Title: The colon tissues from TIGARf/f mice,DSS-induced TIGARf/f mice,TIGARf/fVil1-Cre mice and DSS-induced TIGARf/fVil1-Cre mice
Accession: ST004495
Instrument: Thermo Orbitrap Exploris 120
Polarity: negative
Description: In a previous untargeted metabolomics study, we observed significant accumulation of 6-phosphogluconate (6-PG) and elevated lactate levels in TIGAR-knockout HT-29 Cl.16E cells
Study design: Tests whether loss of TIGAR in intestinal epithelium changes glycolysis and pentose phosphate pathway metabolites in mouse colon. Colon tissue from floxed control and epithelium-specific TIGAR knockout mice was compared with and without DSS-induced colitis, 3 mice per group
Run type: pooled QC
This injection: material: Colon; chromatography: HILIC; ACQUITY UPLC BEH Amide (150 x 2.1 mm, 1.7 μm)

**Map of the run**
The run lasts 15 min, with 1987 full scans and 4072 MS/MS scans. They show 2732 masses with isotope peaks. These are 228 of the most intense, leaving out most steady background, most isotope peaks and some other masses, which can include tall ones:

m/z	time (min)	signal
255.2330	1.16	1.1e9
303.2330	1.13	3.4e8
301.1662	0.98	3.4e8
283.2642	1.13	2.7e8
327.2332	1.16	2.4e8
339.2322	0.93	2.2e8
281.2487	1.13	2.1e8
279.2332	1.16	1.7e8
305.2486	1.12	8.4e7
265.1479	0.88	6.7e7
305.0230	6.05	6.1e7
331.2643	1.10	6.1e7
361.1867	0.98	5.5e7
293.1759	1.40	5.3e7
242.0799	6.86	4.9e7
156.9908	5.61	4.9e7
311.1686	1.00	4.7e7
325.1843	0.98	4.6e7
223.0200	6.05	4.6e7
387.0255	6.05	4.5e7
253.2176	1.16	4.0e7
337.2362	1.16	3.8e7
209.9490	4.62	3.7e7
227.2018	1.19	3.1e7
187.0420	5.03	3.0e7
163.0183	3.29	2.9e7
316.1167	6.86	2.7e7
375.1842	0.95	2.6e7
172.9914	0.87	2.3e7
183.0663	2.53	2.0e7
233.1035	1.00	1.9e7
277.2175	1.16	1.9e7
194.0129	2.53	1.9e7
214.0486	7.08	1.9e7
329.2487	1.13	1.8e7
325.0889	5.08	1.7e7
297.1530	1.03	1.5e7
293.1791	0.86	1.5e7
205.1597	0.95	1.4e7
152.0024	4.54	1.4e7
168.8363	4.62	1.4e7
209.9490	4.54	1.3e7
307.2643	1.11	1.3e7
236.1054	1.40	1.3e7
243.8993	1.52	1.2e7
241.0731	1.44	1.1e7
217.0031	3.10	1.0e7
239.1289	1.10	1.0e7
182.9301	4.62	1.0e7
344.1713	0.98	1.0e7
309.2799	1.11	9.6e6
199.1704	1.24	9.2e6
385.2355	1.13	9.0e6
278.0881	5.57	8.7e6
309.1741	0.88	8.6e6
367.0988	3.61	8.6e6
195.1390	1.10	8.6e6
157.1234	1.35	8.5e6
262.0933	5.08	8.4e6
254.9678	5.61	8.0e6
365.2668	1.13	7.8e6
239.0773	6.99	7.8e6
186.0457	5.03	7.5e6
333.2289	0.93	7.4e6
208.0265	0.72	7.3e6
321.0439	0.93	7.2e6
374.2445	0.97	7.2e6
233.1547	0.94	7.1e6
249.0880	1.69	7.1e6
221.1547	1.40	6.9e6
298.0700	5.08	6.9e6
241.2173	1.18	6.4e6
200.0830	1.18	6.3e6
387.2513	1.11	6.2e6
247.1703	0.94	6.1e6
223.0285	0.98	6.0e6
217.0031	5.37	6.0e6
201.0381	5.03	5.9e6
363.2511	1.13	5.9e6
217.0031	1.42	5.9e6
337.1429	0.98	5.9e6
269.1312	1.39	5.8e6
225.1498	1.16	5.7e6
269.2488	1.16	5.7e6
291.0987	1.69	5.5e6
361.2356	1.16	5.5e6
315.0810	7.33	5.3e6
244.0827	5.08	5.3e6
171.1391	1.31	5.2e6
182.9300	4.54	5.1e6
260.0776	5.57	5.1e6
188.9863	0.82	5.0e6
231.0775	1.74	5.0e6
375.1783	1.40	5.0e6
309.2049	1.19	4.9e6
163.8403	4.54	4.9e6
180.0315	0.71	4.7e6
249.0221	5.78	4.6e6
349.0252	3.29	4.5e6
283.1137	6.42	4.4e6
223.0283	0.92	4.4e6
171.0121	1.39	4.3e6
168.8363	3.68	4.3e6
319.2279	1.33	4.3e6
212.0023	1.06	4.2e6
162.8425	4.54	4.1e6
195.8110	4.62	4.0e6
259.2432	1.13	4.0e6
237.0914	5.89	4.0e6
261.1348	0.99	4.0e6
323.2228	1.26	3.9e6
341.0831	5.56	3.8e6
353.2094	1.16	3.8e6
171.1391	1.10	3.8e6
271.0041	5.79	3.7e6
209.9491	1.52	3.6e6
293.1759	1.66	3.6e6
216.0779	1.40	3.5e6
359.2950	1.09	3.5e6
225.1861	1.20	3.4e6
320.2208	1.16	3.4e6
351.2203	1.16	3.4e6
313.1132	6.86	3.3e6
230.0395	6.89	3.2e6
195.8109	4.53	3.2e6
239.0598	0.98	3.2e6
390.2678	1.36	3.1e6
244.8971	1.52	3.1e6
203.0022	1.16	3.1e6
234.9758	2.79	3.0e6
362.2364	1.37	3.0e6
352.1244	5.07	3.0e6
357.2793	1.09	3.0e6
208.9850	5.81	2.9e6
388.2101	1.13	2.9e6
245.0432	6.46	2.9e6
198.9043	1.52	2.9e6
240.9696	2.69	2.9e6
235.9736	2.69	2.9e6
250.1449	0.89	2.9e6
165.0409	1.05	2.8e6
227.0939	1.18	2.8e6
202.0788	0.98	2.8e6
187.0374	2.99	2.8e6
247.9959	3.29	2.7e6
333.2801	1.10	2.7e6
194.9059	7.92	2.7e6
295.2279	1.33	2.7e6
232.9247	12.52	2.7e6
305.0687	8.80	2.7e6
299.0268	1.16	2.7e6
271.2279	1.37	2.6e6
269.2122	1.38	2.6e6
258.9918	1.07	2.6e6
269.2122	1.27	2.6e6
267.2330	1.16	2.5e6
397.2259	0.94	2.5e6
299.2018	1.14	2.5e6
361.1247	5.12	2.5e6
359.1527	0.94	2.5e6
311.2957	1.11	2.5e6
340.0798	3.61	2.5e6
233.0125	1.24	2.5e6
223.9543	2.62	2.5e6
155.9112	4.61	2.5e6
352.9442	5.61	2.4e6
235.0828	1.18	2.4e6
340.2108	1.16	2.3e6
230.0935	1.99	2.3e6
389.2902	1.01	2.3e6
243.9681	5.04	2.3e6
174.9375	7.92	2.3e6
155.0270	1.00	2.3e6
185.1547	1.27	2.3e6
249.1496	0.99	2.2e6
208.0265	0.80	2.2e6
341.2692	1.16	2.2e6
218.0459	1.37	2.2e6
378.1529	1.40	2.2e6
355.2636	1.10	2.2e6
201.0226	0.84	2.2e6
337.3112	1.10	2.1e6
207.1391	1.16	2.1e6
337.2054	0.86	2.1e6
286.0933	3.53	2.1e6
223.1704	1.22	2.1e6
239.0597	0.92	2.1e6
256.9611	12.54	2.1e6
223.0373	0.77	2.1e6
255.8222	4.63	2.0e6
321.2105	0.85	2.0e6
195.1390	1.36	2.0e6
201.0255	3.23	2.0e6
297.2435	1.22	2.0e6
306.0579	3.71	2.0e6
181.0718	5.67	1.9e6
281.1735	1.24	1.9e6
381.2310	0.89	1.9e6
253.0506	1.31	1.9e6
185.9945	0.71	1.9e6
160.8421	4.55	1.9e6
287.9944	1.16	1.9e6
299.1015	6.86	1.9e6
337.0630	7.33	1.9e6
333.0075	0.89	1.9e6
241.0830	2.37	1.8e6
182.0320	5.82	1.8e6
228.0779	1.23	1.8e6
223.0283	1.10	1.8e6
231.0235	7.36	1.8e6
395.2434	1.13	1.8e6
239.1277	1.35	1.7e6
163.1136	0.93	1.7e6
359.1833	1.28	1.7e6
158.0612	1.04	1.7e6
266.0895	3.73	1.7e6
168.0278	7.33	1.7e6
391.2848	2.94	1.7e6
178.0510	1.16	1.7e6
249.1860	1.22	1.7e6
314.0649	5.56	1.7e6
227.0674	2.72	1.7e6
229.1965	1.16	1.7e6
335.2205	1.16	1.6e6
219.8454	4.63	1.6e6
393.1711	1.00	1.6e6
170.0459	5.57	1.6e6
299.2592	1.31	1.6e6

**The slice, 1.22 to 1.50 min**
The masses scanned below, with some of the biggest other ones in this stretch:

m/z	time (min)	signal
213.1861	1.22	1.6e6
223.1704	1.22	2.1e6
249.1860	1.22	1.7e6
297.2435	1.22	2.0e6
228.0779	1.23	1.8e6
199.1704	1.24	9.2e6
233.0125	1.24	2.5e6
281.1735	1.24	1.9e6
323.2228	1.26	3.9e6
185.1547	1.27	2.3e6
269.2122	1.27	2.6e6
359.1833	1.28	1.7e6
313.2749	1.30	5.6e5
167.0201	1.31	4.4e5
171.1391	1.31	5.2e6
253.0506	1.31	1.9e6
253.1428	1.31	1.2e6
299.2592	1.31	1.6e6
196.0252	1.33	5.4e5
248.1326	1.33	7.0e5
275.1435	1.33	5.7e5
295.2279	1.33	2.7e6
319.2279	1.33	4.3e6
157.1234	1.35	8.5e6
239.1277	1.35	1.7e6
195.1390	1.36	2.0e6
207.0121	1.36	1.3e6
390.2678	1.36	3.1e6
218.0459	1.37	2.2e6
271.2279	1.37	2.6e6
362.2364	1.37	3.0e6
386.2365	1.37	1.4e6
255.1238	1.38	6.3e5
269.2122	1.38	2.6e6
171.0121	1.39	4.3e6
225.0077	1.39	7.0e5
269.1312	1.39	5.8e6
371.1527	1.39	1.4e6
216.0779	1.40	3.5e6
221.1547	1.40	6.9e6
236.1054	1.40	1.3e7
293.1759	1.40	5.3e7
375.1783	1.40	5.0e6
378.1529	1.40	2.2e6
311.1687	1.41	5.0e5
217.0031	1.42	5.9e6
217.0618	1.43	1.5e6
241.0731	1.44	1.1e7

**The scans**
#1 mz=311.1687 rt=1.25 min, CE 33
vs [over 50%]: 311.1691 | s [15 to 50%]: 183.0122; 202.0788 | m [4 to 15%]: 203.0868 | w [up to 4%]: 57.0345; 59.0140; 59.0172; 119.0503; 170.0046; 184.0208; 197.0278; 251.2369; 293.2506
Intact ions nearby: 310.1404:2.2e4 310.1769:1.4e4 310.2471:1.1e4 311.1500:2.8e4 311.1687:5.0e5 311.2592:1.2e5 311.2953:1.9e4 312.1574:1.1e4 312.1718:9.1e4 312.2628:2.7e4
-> Likely formula C17H28O3S ([M-H]-, ion C17H27O3S-). Confidence 0.98.
Candidates for C17H28O3S [M-H]-, with the chance of each:
4-undecan-3-ylbenzenesulfonic acid, CCCCCCCCC(CC)c1ccc(S(=O)(=O)O)cc1: 6%
C11-LAS, CCCCCCC(CCCC)c1ccc(S(=O)(=O)O)cc1: 6%
4-undecan-2-ylbenzenesulfonic acid, CCCCCCCCCC(C)c1ccc(S(=O)(=O)O)cc1: 5%
4-undecan-6-ylbenzenesulfonic acid, CCCCCC(CCCCC)c1ccc(S(=O)(=O)O)cc1: 4%
4-undecan-4-ylbenzenesulfonic acid, CCCCCCCC(CCC)c1ccc(S(=O)(=O)O)cc1 (in silico): 3%
something else: 76%
Assigned peaks:
311.1691 precursor
197.0278 C9H9O3S-
183.0122 C8H7O3S-
59.0140 C2H3O2-

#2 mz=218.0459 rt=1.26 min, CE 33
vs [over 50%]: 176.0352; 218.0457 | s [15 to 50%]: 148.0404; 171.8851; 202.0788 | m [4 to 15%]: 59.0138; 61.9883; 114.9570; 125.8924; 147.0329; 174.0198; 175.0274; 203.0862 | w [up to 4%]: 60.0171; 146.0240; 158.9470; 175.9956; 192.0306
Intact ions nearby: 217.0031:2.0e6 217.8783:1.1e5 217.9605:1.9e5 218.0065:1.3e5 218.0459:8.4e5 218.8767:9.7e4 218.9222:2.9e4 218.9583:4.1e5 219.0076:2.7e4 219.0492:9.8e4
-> Likely formula C11H9NO4 ([M-H]-, ion C11H8NO4-). Confidence 0.98.
Assigned peaks:
218.0457 precursor
176.0352 C9H6NO3- (C2H2O lost)
175.0274 C9H5NO3-•
148.0404 C8H6NO2- (C3H2O2 lost)
59.0138 C2H3O2-

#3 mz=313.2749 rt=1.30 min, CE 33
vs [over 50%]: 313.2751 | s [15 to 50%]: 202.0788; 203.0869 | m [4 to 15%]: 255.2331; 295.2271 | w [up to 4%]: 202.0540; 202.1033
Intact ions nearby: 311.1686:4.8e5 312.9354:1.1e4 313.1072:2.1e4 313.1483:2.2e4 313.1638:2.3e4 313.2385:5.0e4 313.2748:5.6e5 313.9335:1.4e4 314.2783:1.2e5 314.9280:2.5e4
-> Tentative composition C19H37O3-.

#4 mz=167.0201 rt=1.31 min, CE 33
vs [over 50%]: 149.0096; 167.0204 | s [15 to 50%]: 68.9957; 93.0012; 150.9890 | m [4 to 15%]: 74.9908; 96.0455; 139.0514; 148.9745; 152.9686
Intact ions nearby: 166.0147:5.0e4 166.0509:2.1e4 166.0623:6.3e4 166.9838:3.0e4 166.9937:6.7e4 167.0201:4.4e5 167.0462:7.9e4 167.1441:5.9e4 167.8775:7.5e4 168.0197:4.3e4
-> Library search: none. Candidate ion formulas, none certain: C5H11O2S2- 0.26. Precursor loses H2O to 149.0096. Fragments with one fitting formula: 96.0455 C5H6NO-.

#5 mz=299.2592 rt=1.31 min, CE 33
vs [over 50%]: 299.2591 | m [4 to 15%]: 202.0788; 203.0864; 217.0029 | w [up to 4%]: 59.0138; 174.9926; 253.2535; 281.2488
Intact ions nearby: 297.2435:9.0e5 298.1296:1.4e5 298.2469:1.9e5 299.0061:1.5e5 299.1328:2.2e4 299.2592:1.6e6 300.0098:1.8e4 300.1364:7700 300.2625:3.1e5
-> Tentative composition C18H35O3-.

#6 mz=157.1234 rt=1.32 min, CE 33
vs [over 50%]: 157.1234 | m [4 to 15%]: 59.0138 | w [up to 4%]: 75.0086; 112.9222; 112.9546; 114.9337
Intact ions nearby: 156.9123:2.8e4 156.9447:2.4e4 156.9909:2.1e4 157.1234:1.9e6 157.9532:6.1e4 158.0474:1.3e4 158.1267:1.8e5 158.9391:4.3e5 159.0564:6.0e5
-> Likely formula C9H18O2 ([M-H]-, ion C9H17O2-). Confidence 0.98.
Candidates for C9H18O2 [M-H]-, with the chance of each:
Heptyl acetate, CCCCCCCOC(C)=O: 14%
3,5,5-trimethyl-hexanoic acid, CC(CC(=O)O)CC(C)(C)C: 7%
something else: 79%
Assigned peaks:
157.1234 precursor
59.0138 C2H3O2- (C7H14 lost)

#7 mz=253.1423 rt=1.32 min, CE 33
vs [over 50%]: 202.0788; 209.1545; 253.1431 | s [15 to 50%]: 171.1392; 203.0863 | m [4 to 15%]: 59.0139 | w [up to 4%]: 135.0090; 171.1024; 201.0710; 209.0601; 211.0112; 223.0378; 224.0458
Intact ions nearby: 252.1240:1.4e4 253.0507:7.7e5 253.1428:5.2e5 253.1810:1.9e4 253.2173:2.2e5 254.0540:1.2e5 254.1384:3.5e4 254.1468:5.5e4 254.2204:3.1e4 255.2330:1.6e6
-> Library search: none. No confident formula. Fragments with one fitting formula: 171.1392 C10H19O2-, 59.0139 C2H3O2-. The spectrum may be mixed.

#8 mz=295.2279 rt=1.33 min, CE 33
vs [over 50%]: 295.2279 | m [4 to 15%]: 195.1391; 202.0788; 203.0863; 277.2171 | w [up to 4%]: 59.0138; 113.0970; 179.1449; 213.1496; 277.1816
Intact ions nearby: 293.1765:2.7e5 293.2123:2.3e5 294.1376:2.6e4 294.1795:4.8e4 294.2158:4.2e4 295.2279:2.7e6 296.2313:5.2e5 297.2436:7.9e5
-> Likely formula C18H32O3 ([M-H]-, ion C18H31O3-). Confidence 0.96.
Assigned peaks:
295.2279 precursor
277.2171 C18H29O2- (H2O lost)
213.1496 C12H21O3- (C6H10 lost)
195.1391 C12H19O2-
113.0970 C7H13O-
59.0138 C2H3O2-

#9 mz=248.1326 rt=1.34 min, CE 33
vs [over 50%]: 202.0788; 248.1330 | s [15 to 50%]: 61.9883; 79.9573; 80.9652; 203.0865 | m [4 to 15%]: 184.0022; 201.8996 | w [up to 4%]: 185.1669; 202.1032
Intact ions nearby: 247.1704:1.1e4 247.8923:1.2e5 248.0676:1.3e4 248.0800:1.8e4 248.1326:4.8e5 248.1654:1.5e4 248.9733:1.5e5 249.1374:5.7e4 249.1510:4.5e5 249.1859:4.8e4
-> Tentative composition C11H22NO3S-.

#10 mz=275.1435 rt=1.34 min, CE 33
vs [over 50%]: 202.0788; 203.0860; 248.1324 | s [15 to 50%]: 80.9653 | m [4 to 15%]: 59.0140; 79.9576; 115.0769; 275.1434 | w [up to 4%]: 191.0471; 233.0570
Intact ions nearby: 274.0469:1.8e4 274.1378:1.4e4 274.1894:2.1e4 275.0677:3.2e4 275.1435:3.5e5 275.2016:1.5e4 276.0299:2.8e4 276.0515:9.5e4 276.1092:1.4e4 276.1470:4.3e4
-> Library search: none. No confident formula. Precursor loses HCN to 248.1324. Fragments with one fitting formula: 115.0769 C6H11O2-, 59.0140 C2H3O2-.

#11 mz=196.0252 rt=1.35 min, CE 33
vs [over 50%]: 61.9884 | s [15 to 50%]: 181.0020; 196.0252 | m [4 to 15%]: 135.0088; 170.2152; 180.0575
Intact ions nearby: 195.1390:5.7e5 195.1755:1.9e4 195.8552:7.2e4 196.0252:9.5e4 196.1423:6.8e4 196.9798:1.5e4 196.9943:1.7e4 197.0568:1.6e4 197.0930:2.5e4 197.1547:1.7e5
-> Ion formula C8H6NO5-; adduct and structure open. Confidence 0.98.

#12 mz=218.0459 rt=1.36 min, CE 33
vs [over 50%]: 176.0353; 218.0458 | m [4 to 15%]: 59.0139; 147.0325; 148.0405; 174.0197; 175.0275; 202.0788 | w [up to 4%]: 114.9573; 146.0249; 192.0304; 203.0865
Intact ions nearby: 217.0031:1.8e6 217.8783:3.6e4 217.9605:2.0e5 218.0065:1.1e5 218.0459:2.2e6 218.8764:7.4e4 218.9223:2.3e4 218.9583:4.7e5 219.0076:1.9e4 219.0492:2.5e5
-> Likely formula C11H9NO4 ([M-H]-, ion C11H8NO4-). Confidence 0.98.
Assigned peaks:
218.0458 precursor
176.0353 C9H6NO3- (C2H2O lost)
148.0405 C8H6NO2- (C3H2O2 lost)
59.0139 C2H3O2-

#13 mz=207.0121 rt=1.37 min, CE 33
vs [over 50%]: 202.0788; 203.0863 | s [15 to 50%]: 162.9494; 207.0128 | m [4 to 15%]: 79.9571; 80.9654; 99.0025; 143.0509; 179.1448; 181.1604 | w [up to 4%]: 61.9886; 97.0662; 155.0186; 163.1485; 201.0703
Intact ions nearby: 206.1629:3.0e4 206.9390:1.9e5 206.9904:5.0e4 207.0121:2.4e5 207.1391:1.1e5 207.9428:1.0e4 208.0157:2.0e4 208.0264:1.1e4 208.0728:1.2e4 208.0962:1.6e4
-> Likely formula C10H8O3S ([M-H]-, ion C10H7O3S-). Much of the strong signal is not assigned to this ion. The spectrum may be mixed.

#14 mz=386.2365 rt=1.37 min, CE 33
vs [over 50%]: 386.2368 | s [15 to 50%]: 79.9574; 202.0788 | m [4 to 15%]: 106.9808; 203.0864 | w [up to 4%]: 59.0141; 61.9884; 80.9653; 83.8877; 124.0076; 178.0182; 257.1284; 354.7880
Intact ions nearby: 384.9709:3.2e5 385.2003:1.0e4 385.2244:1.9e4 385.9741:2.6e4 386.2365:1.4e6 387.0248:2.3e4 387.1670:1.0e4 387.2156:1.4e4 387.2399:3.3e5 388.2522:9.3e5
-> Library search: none. Candidate ion formulas, none certain: C20H36NO4S- 0.74. The first would be C20H37NO4S as [M-H]-. Assuming C20H36NO4S-: fragments: 178.0182 C5H8NO4S-, 124.0076 C2H6NO3S-, 106.9808 C2H3O3S-, 80.9653 HO3S-.

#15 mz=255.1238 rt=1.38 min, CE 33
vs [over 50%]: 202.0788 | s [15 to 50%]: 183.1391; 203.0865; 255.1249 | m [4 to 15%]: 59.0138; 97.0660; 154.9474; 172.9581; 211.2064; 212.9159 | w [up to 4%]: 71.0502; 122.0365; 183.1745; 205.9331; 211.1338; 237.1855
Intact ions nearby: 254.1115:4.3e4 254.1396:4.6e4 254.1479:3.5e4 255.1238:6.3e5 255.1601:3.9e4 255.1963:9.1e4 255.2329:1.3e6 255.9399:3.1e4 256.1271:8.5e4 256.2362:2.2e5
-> Tentative composition C13H19O5-. The spectrum may be mixed.

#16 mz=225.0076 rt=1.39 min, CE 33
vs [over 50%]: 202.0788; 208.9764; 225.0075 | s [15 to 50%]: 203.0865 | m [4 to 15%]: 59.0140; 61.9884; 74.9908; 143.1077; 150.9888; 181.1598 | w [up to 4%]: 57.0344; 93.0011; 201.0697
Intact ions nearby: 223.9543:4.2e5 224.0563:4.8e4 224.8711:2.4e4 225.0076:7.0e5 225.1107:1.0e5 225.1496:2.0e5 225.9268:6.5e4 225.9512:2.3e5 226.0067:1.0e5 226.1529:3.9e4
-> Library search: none. No confident formula. Fragments with one fitting formula: 59.0140 C2H3O2-.

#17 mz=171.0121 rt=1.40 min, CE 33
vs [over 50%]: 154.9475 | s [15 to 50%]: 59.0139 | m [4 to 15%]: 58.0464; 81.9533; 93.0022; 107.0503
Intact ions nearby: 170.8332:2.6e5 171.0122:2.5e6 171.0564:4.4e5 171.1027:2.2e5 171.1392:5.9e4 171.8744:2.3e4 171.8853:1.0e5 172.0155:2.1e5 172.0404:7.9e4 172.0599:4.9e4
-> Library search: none. No confident formula. Fragments with one fitting formula: 107.0503 C7H7O-, 59.0139 C2H3O2-.

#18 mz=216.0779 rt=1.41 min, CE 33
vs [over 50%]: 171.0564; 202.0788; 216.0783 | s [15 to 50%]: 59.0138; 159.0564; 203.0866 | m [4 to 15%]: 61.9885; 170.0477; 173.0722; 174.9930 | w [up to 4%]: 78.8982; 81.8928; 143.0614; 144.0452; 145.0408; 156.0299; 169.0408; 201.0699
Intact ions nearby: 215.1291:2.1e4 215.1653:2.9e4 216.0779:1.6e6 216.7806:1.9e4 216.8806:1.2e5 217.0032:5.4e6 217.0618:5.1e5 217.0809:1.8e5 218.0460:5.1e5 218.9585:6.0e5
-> Tentative composition C11H10N3O2-. Confidence 0.90.
Assigned peaks:
216.0783 precursor
173.0722 C10H9N2O- (HNCO lost)
171.0564 C10H7N2O- (CH3NO lost)
170.0477 C10H6N2O-•
159.0564 C9H7N2O- (C2H3NO lost)
144.0452 C9H6NO- (C2H4N2O lost)
59.0138 C2H3O2-

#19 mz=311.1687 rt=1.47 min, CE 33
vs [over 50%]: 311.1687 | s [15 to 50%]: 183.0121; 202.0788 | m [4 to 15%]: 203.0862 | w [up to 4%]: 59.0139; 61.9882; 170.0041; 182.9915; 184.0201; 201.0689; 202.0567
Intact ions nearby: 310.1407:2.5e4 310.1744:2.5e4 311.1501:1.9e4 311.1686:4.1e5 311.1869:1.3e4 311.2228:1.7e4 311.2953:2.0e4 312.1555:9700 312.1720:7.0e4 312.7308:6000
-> Likely formula C17H28O3S ([M-H]-, ion C17H27O3S-). Confidence 0.98.
Candidates for C17H28O3S [M-H]-, with the chance of each:
4-undecan-3-ylbenzenesulfonic acid, CCCCCCCCC(CC)c1ccc(S(=O)(=O)O)cc1: 6%
C11-LAS, CCCCCCC(CCCC)c1ccc(S(=O)(=O)O)cc1: 6%
4-undecan-2-ylbenzenesulfonic acid, CCCCCCCCCC(C)c1ccc(S(=O)(=O)O)cc1: 5%
4-undecan-6-ylbenzenesulfonic acid, CCCCCC(CCCCC)c1ccc(S(=O)(=O)O)cc1: 4%
4-undecan-4-ylbenzenesulfonic acid, CCCCCCCC(CCC)c1ccc(S(=O)(=O)O)cc1 (in silico): 3%
something else: 76%
Assigned peaks:
311.1687 precursor
183.0121 C8H7O3S-
59.0139 C2H3O2-

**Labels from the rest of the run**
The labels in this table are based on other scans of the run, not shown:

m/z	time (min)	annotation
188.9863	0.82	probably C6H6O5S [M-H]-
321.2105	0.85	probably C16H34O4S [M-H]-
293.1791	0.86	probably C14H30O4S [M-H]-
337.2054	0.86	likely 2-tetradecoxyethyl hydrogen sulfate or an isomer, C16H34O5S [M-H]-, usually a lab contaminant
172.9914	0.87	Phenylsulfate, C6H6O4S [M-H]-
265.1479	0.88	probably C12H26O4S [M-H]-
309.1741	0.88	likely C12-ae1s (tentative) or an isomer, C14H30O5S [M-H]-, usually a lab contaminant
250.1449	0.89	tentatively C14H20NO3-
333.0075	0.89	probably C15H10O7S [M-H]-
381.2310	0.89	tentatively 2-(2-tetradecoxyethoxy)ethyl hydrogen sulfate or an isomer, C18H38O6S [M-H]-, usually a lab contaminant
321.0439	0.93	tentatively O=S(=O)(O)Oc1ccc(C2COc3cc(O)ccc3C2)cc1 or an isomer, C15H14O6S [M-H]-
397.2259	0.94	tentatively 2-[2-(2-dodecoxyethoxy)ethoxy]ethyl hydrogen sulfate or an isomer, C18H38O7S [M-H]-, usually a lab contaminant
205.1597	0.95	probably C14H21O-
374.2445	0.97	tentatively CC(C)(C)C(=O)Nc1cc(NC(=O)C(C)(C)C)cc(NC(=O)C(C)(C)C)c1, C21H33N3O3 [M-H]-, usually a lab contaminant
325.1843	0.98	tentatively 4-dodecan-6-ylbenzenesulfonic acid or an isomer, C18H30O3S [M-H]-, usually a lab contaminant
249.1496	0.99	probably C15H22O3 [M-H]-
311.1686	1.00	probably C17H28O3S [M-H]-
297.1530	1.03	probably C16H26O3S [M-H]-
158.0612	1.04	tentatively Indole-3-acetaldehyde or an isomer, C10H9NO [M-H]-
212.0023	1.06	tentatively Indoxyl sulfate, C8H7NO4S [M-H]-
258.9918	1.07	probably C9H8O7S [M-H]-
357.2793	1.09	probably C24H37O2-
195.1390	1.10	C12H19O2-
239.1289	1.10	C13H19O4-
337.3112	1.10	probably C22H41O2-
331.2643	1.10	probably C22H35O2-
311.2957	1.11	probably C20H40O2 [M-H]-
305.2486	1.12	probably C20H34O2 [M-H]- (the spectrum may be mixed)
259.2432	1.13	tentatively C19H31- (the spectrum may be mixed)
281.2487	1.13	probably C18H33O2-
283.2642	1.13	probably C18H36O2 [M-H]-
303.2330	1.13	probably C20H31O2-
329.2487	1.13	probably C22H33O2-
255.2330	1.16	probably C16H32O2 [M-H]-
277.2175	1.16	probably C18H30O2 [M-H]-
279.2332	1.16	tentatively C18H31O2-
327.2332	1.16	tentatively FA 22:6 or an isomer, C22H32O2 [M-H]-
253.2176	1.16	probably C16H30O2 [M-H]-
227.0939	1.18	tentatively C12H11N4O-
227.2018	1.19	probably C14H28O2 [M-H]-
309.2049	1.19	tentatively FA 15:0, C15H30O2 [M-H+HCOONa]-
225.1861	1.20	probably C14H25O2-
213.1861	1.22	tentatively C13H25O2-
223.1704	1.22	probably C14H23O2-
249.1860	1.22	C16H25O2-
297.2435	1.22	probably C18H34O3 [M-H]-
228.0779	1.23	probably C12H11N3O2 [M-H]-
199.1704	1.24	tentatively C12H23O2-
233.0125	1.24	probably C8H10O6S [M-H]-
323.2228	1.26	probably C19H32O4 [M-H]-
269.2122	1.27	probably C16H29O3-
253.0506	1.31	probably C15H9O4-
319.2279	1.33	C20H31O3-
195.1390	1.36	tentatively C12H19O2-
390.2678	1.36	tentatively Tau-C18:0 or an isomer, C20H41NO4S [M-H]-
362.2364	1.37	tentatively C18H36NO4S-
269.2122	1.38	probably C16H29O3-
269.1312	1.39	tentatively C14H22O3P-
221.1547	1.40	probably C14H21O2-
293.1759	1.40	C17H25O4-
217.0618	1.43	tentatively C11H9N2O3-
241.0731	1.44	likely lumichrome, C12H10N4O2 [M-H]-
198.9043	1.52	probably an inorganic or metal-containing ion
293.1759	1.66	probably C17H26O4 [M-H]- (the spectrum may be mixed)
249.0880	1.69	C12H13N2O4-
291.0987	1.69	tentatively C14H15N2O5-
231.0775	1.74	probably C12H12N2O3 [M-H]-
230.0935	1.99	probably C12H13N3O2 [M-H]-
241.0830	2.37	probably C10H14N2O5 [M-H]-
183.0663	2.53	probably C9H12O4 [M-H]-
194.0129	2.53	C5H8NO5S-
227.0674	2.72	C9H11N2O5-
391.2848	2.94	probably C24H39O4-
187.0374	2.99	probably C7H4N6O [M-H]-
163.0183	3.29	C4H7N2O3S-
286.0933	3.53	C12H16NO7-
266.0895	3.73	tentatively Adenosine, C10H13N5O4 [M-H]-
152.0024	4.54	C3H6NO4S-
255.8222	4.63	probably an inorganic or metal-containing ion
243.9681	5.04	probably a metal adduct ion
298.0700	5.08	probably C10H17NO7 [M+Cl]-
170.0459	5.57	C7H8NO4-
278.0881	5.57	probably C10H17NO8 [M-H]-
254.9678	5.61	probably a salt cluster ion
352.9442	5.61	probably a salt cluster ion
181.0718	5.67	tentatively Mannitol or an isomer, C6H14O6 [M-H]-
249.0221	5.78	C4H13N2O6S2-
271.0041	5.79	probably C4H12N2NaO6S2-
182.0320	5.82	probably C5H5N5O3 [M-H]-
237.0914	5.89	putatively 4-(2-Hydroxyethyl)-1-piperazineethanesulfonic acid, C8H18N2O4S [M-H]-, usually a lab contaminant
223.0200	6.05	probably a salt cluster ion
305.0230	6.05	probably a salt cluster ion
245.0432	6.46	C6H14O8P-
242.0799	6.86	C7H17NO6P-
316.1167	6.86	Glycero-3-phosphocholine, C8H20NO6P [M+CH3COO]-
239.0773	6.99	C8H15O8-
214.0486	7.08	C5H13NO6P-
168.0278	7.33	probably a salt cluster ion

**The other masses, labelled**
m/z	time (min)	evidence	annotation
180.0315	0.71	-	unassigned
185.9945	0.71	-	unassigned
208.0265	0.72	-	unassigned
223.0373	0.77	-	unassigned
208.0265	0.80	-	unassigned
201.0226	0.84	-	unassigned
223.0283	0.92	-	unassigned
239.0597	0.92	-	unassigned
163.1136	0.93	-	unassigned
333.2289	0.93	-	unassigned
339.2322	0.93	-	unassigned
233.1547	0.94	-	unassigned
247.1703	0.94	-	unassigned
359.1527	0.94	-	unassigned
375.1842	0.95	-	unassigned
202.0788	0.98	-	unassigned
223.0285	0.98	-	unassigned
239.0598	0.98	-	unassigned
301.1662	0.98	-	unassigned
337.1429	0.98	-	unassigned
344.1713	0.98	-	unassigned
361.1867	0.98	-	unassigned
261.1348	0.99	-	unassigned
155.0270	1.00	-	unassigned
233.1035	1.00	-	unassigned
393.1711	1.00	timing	probably [M-H+HCOONa]- of the molecule that gives 325.1843 (tentatively 4-dodecan-6-ylbenzenesulfonic acid or an isomer), usually a lab contaminant
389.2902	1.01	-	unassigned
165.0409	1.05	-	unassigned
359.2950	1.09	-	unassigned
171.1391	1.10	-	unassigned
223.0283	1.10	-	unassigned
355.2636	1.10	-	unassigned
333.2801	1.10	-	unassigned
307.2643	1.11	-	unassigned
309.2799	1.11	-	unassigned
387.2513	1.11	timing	probably [M-H+CH3COONa]- of the molecule that gives 305.2486 (C20H34O2)
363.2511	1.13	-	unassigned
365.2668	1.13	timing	probably [M-H+CH3COONa]- of the molecule that gives 283.2642 (C18H36O2)
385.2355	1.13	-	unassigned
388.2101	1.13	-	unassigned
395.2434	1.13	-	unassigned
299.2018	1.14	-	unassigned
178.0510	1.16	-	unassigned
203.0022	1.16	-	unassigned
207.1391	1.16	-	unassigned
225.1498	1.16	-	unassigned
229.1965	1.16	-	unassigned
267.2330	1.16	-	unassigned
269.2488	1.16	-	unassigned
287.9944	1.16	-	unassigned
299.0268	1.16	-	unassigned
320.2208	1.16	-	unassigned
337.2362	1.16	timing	probably [M-H+CH3COONa]- of the molecule that gives 255.2330 (C16H32O2)
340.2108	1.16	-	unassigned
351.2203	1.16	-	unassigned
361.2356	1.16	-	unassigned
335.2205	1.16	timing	probably [M-H+CH3COONa]- of the molecule that gives 253.2176 (C16H30O2)
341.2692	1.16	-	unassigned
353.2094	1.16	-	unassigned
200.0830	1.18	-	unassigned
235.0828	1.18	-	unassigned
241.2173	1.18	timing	probably [M-H]- of the molecule that gives 309.2049 (tentatively FA 15:0)
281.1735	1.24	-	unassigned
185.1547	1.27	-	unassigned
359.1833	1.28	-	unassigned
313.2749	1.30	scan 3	tentatively C19H37O3-
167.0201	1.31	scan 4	unassigned
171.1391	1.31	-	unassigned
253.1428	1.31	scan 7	unassigned
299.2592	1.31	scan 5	tentatively C18H35O3-
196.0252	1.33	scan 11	C8H6NO5-
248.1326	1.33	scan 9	tentatively C11H22NO3S-
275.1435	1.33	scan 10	unassigned
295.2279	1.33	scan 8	probably C18H32O3 [M-H]-
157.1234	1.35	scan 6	probably C9H18O2 [M-H]-
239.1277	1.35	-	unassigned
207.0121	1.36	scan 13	probably C10H8O3S [M-H]- (the spectrum may be mixed)
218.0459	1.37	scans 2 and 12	probably C11H9NO4 [M-H]-
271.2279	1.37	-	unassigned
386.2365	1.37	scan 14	unassigned
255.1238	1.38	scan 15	tentatively C13H19O5- (the spectrum may be mixed)
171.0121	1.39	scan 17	unassigned
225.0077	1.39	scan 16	unassigned
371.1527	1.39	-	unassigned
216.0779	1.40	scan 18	tentatively C11H10N3O2-
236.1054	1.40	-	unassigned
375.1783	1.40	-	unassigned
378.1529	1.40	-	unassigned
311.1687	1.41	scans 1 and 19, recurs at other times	probably C17H28O3S [M-H]- (perhaps background, or a peak's tail)
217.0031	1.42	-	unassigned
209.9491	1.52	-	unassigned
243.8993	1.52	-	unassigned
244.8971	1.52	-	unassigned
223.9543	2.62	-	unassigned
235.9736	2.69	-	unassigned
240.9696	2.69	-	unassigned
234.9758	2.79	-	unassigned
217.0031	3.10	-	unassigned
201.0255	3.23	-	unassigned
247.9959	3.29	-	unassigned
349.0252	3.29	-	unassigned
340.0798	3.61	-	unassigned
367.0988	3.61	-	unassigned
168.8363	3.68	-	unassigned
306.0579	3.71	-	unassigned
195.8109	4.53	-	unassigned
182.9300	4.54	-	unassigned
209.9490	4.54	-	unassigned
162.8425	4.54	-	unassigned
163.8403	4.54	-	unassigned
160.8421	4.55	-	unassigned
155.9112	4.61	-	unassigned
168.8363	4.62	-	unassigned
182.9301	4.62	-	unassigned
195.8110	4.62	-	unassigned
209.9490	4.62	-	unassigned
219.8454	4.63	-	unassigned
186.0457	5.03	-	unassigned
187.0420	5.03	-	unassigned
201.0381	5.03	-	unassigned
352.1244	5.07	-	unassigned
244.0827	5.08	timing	probably [M-H-H2O]- of the molecule that gives 298.0700 (C10H17NO7)
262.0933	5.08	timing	probably [M-H]- of the molecule that gives 298.0700 (C10H17NO7)
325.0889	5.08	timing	probably [M+NO3]- of the molecule that gives 298.0700 (C10H17NO7)
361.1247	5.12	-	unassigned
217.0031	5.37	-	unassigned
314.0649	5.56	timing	probably [M+Cl]- of the molecule that gives 278.0881 (C10H17NO8)
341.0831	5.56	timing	probably [M+NO3]- of the molecule that gives 278.0881 (C10H17NO8)
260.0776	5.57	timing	probably [M-H-H2O]- of the molecule that gives 278.0881 (C10H17NO8)
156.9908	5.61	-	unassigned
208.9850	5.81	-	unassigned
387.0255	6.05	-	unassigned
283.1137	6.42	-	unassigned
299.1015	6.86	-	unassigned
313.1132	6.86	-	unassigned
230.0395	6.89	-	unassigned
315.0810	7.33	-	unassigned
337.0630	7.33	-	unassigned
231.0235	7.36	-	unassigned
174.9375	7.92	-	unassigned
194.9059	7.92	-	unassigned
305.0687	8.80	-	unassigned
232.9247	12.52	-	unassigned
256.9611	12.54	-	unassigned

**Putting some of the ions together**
- At 0.98 min, 2 masses probably come from one molecule, tentatively 4-dodecan-6-ylbenzenesulfonic acid or an isomer (C18H30O3S), usually a lab contaminant: 325.1843 [M-H]- and 393.1711 [M-H+HCOONa]-.
- At 1.12 min, 2 masses probably come from one molecule, C20H34O2: 305.2486 [M-H]- and 387.2513 [M-H+CH3COONa]-.
- At 1.13 min, 2 masses probably come from one molecule, C18H36O2: 283.2642 [M-H]- and 365.2668 [M-H+CH3COONa]-.
- At 1.16 min, 2 masses probably come from one molecule, C16H32O2: 255.2330 [M-H]- and 337.2362 [M-H+CH3COONa]-.
- At 1.16 min, 2 masses probably come from one molecule, C16H30O2: 253.2176 [M-H]- and 335.2205 [M-H+CH3COONa]-.
- At 1.19 min, 2 masses probably come from one molecule, tentatively FA 15:0 (C15H30O2): 309.2049 [M-H+HCOONa]- and 241.2173 [M-H]-.
- At 5.08 min, 4 masses probably come from one molecule, C10H17NO7: 298.0700 [M+Cl]-, 262.0933 [M-H]-, 325.0889 [M+NO3]- and 244.0827 [M-H-H2O]-.
- At 5.57 min, 4 masses probably come from one molecule, C10H17NO8: 278.0881 [M-H]-, 314.0649 [M+Cl]-, 341.0831 [M+NO3]- and 260.0776 [M-H-H2O]-.